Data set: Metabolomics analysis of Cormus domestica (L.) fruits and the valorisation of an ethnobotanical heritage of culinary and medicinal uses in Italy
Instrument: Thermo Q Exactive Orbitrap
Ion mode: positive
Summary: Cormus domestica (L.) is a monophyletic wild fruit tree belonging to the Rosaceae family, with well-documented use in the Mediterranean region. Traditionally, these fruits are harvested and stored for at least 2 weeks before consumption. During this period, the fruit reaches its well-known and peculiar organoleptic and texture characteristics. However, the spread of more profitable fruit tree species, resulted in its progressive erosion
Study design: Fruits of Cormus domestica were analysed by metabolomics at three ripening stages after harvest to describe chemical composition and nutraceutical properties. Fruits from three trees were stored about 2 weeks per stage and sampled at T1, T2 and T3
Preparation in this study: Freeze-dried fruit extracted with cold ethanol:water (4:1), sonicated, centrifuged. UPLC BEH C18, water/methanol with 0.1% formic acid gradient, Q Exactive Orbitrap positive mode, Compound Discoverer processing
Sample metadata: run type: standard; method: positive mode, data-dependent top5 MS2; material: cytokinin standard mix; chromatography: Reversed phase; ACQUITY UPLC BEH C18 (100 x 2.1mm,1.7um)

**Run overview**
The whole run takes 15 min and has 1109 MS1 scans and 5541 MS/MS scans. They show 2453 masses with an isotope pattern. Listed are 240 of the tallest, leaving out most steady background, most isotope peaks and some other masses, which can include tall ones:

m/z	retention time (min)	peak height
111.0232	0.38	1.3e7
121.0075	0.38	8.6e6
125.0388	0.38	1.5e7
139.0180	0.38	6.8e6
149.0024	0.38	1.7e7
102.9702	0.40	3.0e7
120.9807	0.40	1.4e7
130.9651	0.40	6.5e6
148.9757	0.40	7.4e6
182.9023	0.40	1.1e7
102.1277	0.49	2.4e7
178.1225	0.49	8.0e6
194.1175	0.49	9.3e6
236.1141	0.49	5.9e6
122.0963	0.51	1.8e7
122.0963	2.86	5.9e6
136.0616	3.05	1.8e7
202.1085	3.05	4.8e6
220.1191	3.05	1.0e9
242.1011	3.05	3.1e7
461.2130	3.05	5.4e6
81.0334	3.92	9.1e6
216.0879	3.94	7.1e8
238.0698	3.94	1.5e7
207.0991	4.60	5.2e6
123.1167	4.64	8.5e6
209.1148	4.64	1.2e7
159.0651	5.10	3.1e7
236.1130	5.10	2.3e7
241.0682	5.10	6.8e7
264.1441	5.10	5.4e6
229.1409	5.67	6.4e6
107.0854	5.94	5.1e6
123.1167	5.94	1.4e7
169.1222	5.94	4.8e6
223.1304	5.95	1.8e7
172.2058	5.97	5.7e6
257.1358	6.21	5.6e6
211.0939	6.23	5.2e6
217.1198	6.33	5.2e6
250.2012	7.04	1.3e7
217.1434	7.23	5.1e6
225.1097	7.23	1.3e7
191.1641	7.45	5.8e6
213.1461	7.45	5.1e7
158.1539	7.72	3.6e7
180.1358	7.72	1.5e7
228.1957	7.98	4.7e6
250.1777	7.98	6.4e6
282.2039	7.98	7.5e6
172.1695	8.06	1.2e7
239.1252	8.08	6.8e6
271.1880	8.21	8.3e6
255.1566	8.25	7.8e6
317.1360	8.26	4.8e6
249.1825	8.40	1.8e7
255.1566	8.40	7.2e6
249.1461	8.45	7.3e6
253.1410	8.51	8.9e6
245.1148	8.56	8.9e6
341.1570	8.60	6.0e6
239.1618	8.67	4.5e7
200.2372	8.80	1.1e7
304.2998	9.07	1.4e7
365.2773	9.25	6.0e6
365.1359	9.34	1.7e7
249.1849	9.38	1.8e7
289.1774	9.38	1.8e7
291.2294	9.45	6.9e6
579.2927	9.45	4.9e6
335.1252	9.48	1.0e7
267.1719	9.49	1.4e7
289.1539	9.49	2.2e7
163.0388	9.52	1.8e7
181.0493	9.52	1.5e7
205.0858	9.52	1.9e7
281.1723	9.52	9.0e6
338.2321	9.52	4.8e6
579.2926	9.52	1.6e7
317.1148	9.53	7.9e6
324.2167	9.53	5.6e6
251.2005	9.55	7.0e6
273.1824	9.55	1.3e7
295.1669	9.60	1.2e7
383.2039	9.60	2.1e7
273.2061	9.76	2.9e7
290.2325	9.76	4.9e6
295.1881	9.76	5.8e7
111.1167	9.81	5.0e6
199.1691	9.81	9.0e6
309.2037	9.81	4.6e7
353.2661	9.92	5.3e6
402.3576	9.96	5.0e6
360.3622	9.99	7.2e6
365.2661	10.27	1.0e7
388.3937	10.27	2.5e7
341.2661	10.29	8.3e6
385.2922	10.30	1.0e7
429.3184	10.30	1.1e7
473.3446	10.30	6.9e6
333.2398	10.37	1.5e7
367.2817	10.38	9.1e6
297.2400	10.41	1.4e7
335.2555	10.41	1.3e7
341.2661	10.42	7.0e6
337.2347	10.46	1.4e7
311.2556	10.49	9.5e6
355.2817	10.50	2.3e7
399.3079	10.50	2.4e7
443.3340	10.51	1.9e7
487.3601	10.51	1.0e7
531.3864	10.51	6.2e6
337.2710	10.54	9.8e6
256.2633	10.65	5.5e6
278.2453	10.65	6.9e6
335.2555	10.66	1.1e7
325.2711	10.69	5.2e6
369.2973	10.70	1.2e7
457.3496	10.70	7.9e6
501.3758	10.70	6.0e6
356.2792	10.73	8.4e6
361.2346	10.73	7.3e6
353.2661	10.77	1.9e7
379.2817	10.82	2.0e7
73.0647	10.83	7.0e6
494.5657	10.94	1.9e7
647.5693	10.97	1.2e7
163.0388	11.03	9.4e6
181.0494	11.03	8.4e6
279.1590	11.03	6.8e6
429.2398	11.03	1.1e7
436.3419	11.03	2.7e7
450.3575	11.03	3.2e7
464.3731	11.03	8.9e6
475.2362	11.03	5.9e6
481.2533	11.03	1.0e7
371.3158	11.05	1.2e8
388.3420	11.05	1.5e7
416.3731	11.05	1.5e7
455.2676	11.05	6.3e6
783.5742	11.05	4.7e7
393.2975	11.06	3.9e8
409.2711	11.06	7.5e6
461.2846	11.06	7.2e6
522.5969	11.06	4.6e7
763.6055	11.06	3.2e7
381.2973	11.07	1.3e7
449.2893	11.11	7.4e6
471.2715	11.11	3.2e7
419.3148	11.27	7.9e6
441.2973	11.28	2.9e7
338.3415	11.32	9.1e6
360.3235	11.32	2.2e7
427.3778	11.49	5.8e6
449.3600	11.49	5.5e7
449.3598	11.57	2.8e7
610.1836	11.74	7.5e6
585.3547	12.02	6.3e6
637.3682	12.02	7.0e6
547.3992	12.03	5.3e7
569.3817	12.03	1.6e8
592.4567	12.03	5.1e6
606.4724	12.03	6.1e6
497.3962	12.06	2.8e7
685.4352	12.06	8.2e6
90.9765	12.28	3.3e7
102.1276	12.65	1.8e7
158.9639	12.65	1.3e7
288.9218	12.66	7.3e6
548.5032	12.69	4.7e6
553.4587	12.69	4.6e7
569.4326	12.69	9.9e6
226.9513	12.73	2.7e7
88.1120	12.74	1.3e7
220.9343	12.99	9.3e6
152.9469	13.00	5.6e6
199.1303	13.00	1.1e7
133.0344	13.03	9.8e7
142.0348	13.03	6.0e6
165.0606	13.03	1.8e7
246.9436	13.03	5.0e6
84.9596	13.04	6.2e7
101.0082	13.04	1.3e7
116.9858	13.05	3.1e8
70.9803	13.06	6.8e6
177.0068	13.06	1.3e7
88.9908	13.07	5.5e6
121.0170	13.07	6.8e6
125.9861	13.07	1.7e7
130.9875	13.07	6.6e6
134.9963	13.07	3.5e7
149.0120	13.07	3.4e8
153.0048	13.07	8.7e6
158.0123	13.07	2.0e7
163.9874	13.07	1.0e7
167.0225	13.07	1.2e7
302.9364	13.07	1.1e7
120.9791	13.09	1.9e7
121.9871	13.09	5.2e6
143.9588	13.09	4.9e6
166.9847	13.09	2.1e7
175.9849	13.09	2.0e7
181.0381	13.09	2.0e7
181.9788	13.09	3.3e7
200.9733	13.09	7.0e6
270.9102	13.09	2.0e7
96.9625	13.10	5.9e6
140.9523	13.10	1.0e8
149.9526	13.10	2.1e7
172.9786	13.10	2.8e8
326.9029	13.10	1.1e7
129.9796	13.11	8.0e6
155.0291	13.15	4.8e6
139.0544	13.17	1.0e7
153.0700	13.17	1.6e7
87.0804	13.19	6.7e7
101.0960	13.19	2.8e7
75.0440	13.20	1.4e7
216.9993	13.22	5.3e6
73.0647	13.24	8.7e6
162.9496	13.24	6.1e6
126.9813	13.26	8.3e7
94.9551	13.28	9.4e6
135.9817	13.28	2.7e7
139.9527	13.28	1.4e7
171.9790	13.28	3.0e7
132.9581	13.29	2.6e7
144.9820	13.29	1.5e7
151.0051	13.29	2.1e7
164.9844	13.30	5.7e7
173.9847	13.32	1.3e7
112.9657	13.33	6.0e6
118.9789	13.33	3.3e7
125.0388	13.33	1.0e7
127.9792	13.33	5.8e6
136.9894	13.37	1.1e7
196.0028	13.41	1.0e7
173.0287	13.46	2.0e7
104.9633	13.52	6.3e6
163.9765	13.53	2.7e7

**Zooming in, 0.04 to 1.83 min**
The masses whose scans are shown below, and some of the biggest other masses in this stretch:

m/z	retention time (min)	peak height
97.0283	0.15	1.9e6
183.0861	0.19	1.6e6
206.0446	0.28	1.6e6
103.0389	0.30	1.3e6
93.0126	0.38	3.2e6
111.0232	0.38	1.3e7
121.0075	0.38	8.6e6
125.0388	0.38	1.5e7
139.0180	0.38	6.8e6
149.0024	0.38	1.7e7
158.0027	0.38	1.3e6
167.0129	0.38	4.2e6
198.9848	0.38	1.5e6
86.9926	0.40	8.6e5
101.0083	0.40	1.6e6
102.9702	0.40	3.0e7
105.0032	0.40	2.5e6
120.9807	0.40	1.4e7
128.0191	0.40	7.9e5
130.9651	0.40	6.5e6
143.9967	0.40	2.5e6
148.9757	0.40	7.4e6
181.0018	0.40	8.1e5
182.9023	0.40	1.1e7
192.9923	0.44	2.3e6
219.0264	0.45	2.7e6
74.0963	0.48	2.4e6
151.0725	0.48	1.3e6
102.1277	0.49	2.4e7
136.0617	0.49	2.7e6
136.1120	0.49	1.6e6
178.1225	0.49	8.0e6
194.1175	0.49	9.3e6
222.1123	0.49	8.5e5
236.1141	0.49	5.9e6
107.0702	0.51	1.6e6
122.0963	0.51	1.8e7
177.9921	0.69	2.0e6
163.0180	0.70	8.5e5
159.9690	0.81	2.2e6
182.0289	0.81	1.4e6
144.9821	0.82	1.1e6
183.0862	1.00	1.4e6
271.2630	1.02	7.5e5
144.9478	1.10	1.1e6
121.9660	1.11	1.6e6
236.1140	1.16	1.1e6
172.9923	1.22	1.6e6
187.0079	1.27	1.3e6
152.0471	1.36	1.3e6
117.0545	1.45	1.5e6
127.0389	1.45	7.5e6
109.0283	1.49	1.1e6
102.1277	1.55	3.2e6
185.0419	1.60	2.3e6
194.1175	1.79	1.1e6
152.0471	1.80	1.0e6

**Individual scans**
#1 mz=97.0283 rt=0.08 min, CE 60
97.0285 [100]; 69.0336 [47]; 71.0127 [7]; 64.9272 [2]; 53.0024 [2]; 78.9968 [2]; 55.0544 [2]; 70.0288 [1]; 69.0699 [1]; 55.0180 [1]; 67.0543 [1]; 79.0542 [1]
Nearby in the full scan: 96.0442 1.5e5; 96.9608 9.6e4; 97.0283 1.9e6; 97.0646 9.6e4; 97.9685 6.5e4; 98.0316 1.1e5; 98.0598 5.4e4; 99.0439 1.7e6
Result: C5H5O2+; most likely C5H4O2 as [M+H]+. No structure assigned. Confidence 0.87.
Peaks: 53.0024 C3HO+ (C2H4O lost); 69.0336 C4H5O+ (CO lost); 71.0127 C3H3O2+ (C2H2 lost); 97.0285 precursor
Ranked candidates for C5H4O2 [M+H]+: 4-Pyrone, O=c1ccocc1, p=0.24; 2,5-dioxabicyclo[4.1.0]hepta-1(6),3-diene, C1=COC2=C(C2)O1, p=0.05; none of these, p=0.71

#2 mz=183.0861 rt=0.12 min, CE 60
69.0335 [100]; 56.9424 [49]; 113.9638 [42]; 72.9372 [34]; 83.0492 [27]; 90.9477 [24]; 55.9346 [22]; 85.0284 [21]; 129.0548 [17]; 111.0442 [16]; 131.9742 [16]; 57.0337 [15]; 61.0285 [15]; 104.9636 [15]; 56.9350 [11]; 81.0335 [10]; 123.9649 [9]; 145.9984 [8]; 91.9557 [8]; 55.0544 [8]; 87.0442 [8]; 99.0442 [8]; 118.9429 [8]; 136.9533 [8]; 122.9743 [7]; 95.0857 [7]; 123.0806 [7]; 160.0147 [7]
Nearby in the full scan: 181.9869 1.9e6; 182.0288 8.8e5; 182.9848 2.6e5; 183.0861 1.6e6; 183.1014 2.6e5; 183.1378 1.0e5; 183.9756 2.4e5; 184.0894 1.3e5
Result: Tentative composition C6H15O6+. This ion alone may not settle the call. Confidence 0.74.
Peaks: 55.0544 C4H7+; 57.0337 C3H5O+; 61.0285 C2H5O2+; 69.0335 C4H5O+; 81.0335 C5H5O+; 83.0492 C5H7O+; 85.0284 C4H5O2+; 87.0442 C4H7O2+; 99.0442 C5H7O2+; 111.0442 C6H7O2+; 129.0548 C6H9O3+ (3 H2O lost)

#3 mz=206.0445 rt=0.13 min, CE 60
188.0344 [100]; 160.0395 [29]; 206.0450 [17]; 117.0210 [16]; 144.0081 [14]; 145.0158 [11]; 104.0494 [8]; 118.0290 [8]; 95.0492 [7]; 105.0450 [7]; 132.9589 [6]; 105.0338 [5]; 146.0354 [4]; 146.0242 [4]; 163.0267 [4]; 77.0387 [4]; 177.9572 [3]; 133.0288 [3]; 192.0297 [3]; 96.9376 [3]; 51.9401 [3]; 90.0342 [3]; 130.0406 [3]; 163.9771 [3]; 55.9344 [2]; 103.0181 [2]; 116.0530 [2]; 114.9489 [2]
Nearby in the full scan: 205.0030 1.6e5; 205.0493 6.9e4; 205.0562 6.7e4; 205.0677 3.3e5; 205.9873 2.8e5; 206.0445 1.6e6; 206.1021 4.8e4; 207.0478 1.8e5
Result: C10H8NO4+; most likely C10H7NO4 as [M+H]+. No structure assigned. Confidence 0.98.
Peaks: 104.0494 C7H6N+; 105.0338 C7H5O+; 118.0290 C7H4NO+ (C3H4O3 lost); 160.0395 C9H6NO2+ (CH2O2 lost); 188.0344 C10H6NO3+ (H2O lost); 206.0450 precursor

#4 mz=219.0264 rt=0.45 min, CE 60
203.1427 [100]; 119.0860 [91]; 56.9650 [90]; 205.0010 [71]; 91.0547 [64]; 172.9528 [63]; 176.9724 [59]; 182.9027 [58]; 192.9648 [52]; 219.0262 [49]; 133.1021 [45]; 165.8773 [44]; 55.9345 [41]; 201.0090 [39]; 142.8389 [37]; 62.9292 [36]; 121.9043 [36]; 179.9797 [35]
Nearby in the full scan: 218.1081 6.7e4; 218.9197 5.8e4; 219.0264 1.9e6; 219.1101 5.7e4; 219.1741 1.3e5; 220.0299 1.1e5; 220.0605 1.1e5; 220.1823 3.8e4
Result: Reads as inorganic or metal-containing ion. Confidence 0.65.

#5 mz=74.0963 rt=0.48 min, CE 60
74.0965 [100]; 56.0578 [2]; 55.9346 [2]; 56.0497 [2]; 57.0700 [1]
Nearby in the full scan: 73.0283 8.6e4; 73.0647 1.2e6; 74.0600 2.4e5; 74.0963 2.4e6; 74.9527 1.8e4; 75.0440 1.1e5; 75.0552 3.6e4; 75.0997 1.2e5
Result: Composition C4H12N+; not identified further. Possibly formed in the source.

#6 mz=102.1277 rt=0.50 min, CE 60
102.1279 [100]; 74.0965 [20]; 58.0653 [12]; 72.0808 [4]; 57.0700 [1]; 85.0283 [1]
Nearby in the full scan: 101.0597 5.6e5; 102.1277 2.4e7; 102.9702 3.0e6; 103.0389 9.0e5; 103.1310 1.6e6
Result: Composition C6H16N+; not identified further. Confidence 1.00. Likely class: Organonitrogen compounds.
Peaks: 58.0653 C3H8N+ (C3H8 lost); 72.0808 C4H10N+ (C2H6 lost); 74.0965 C4H12N+ (C2H4 lost); 102.1279 precursor

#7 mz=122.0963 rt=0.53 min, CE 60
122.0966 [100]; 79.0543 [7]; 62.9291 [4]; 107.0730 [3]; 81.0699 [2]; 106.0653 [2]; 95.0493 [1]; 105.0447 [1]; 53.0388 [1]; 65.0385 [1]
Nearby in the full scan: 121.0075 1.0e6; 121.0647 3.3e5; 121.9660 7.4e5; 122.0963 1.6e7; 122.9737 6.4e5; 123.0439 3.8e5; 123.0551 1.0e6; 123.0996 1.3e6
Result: Composition C8H12N+; not identified further. Confidence 1.00. Likely class: Pyridines and derivatives.
Peaks: 53.0388 C4H5+ (C4H7N lost); 65.0385 C5H5+ (C3H7N lost); 79.0543 C6H7+ (C2H5N lost); 81.0699 C6H9+ (C2H3N lost); 106.0653 C7H8N+ (CH4 lost); 107.0730 C7H9N+•; 122.0966 precursor

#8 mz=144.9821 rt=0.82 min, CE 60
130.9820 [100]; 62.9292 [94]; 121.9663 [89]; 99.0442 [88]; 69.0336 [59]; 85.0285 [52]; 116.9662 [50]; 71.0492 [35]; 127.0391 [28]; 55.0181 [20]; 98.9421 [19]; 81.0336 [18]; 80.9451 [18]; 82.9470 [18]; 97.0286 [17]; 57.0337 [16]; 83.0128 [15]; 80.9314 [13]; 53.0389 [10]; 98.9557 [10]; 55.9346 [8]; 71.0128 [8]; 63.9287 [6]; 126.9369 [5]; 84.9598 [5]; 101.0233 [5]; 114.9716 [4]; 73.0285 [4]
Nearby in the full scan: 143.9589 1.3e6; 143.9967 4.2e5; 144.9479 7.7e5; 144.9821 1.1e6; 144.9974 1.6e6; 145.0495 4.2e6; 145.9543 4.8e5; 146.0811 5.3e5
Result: Unknown. The spectrum may be mixed.

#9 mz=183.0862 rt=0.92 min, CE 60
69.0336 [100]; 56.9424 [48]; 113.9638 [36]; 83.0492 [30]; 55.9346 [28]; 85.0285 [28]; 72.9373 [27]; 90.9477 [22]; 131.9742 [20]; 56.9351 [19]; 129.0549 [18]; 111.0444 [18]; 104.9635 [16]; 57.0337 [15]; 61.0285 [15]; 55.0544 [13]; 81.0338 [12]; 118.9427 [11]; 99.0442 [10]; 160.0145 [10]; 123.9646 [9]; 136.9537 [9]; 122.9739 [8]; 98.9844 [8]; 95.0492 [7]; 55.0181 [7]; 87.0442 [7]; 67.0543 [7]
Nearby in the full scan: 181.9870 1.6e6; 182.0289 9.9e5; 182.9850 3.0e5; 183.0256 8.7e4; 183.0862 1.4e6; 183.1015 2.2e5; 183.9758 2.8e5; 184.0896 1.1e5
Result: [M+H]+ of C6H14O6; probably Mannitol, OCC(O)C(O)C(O)C(O)CO or a near isomer. Confidence 0.77.
Peaks: 55.0181 C3H3O+; 55.0544 C4H7+; 57.0337 C3H5O+; 61.0285 C2H5O2+; 67.0543 C5H7+; 69.0336 C4H5O+; 81.0338 C5H5O+; 83.0492 C5H7O+; 85.0285 C4H5O2+; 87.0442 C4H7O2+; 99.0442 C5H7O2+; 111.0444 C6H7O2+; 129.0549 C6H9O3+ (3 H2O lost)

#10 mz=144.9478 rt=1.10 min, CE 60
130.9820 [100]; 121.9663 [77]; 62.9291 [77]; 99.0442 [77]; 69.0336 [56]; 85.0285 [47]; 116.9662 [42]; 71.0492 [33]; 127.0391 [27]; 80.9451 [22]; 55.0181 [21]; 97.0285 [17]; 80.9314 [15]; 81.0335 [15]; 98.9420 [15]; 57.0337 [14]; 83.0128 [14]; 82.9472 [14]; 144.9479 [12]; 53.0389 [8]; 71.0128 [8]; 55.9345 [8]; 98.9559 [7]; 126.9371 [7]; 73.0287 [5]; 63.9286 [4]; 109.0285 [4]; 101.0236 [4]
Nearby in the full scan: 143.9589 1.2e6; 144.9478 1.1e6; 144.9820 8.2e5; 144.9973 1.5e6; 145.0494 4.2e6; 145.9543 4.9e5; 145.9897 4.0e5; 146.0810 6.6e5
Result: Unassigned. The spectrum may be mixed.

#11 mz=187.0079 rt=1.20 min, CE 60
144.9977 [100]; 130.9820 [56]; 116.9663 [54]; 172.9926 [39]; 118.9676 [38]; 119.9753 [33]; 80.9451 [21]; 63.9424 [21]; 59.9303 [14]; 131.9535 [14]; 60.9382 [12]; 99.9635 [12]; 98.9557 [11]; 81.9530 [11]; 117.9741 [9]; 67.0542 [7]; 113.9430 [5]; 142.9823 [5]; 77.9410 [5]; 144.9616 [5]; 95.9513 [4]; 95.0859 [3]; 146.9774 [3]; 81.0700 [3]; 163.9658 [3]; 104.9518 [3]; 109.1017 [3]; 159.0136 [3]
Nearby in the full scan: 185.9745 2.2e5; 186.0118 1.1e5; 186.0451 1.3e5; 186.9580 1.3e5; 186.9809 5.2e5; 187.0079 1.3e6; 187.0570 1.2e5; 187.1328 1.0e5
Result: Reads as inorganic or metal-containing ion. Confidence 0.80.

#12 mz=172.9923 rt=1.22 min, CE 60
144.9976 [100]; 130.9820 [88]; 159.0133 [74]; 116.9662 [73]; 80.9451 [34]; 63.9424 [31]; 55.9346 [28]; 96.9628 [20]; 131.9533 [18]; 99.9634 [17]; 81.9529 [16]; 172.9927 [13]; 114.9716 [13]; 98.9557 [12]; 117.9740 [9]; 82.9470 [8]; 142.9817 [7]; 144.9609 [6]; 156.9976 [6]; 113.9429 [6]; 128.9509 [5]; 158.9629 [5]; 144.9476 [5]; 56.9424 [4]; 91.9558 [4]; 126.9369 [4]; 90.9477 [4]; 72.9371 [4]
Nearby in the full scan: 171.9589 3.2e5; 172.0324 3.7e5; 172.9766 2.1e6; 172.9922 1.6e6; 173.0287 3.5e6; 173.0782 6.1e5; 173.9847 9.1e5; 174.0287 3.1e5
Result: Reads as inorganic or metal-containing ion. Confidence 0.80. The spectrum may be mixed.

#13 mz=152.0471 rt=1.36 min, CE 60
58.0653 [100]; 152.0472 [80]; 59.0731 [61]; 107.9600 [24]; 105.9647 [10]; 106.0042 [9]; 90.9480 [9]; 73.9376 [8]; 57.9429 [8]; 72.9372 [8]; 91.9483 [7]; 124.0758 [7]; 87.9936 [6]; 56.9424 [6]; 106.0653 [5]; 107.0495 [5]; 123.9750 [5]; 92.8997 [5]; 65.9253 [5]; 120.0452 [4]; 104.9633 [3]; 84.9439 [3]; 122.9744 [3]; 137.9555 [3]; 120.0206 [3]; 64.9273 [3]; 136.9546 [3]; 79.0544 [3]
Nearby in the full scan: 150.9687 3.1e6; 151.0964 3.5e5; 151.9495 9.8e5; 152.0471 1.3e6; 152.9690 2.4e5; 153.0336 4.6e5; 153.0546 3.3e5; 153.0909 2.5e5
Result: Composition C6H11KNO+; not identified further. This ion alone may not settle the call. Confidence 0.98.
Peaks: 58.0653 C3H8N+ (C3H3KO lost); 152.0472 precursor

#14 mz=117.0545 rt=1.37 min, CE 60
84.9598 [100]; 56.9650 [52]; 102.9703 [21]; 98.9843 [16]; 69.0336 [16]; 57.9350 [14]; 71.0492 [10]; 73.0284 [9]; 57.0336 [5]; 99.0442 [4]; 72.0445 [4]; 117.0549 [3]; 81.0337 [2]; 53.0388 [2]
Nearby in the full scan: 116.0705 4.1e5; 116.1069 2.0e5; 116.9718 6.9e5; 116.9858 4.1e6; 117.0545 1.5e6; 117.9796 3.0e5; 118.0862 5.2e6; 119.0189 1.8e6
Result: C5H9O3+; most likely C5H8O3 as [M+H]+. No structure assigned. Much of the strong signal is not assigned to this ion. The spectrum may be mixed.

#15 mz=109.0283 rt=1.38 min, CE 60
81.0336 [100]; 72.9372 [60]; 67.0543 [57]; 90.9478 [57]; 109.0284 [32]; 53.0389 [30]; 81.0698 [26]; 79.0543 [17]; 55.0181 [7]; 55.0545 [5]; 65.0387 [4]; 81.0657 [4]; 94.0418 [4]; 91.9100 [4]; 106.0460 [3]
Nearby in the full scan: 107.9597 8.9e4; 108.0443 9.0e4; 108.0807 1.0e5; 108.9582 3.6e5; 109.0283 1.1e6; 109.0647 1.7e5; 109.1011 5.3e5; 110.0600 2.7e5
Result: Composition C6H5O2+; not identified further. The spectrum may be mixed.

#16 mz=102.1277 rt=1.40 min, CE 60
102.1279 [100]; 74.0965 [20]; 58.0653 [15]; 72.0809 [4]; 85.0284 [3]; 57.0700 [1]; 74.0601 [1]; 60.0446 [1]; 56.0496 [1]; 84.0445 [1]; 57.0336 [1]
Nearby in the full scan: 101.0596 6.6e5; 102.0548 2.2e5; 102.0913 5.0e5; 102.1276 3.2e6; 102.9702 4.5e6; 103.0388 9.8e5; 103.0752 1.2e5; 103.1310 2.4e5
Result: C6H16N+; most likely C6H15N as [M+H]+. No structure assigned. Confidence 0.89. Likely class: Organonitrogen compounds.
Peaks: 57.0700 C4H9+ (C2H7N lost); 58.0653 C3H8N+ (C3H8 lost); 72.0809 C4H10N+ (C2H6 lost); 74.0965 C4H12N+ (C2H4 lost); 102.1279 precursor
Ranked candidates for C6H15N [M+H]+: Triethylamine, CCN(CC)CC, p=0.56; none of these, p=0.44

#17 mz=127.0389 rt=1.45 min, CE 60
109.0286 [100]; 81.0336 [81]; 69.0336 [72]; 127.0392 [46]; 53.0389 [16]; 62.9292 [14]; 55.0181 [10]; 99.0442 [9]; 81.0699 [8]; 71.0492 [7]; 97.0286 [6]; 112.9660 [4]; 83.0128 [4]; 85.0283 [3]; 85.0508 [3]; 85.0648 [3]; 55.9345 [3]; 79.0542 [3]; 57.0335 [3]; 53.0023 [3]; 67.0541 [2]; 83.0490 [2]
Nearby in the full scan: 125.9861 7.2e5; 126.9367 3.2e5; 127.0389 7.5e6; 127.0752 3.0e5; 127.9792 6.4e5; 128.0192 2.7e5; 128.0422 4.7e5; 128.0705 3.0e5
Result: Composition C6H7O3+; not identified further. Confidence 1.00. Likely class: Organooxygen compounds.
Peaks: 53.0389 C4H5+ (C2H2O3 lost); 55.0181 C3H3O+ (C3H4O2 lost); 69.0336 C4H5O+ (C2H2O2 lost); 71.0492 C4H7O+ (C2O2 lost); 81.0336 C5H5O+ (CH2O2 lost); 97.0286 C5H5O2+ (CH2O lost); 99.0442 C5H7O2+ (CO lost); 109.0286 C6H5O2+ (H2O lost); 127.0392 precursor

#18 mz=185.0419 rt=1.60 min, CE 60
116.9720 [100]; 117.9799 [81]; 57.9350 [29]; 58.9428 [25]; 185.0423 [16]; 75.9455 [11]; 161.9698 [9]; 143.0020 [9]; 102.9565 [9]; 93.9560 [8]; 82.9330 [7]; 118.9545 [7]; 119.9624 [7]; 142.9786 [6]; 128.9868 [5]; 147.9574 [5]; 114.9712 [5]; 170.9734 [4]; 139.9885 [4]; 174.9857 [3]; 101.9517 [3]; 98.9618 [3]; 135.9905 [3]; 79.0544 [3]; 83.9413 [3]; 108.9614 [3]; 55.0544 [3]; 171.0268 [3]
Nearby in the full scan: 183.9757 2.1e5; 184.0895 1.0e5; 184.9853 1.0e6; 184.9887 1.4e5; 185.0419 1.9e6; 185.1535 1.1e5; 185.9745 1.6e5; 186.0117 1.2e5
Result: Composition C6H10NaO5+; not identified further. This ion alone may not settle the call. Much of the strong signal is not assigned to this ion.

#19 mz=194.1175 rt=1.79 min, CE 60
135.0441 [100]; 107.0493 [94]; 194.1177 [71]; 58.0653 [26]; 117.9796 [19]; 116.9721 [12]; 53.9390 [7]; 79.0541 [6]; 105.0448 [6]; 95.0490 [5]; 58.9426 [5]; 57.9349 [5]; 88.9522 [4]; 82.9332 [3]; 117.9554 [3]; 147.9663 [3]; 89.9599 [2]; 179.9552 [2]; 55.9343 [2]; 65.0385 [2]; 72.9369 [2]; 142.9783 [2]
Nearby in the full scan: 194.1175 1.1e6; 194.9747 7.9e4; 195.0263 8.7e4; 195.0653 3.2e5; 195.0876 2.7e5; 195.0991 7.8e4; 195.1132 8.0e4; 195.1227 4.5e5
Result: Losses from the precursor: C3H9N to 135.0441.

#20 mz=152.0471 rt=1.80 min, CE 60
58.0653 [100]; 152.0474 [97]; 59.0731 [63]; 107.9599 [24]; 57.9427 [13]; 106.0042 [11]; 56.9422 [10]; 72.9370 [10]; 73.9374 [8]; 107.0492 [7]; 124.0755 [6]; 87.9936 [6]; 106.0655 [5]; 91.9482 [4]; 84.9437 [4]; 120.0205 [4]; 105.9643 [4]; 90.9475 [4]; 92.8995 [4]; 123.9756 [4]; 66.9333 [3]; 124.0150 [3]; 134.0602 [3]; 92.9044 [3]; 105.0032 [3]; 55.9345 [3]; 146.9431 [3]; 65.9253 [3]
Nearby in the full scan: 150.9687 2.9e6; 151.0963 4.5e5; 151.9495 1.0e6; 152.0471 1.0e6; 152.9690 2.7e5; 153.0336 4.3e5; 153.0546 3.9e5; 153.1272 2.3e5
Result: Composition C6H11KNO+; not identified further. This ion alone may not settle the call. Confidence 0.96.
Peaks: 58.0653 C3H8N+ (C3H3KO lost); 120.0205 C5H7KN+ (CH4O lost); 152.0474 precursor

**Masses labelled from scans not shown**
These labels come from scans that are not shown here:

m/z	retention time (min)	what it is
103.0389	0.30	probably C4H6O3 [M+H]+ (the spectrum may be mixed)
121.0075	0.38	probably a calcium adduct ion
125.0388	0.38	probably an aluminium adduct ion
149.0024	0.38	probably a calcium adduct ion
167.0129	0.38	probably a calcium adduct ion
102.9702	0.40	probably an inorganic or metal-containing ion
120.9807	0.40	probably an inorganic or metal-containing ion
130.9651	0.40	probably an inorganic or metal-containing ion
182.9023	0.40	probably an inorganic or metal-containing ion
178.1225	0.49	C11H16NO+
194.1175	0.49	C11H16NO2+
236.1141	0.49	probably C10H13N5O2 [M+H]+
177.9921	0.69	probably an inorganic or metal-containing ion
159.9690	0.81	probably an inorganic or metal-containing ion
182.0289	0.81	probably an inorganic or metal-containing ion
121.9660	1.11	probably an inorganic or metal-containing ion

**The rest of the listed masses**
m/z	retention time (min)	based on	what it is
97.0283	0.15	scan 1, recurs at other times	probably C5H4O2 [M+H]+ (perhaps background, or a peak's tail)
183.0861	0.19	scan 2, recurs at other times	tentatively C6H15O6+ (perhaps background, or a peak's tail)
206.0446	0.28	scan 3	probably C10H7NO4 [M+H]+
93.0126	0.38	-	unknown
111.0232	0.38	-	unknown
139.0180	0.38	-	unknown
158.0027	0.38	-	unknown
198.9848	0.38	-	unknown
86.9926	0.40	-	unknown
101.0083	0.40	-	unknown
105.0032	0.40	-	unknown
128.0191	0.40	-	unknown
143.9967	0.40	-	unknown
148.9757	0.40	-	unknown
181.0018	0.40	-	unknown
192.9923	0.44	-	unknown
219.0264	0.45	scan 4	probably an inorganic or metal-containing ion
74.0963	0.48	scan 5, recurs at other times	probably C4H12N+ (perhaps background, or a peak's tail)
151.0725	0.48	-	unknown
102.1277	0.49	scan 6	C6H16N+
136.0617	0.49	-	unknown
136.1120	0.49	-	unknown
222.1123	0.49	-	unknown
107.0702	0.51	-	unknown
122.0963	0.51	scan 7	C8H12N+
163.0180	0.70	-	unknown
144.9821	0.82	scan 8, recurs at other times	unknown (perhaps background, or a peak's tail)
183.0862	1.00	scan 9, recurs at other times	likely Mannitol or an isomer, C6H14O6 [M+H]+ (perhaps background, or a peak's tail)
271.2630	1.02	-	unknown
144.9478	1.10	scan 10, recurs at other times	unknown (perhaps background, or a peak's tail)
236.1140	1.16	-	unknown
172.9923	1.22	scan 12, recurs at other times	probably an inorganic or metal-containing ion (perhaps background, or a peak's tail)
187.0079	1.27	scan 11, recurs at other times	probably an inorganic or metal-containing ion (perhaps background, or a peak's tail)
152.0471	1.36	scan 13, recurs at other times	probably C6H11KNO+ (perhaps background, or a peak's tail)
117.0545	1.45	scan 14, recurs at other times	probably C5H8O3 [M+H]+ (the spectrum may be mixed) (perhaps background, or a peak's tail)
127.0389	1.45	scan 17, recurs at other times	C6H7O3+ (perhaps background, or a peak's tail)
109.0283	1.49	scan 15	probably C6H5O2+ (the spectrum may be mixed)
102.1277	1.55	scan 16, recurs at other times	probably C6H15N [M+H]+ (perhaps background, or a peak's tail)
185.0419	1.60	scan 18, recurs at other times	probably C6H10NaO5+ (the spectrum may be mixed) (perhaps background, or a peak's tail)
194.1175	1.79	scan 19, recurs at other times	unknown (perhaps background, or a peak's tail)
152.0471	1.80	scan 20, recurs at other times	probably C6H11KNO+ (perhaps background, or a peak's tail)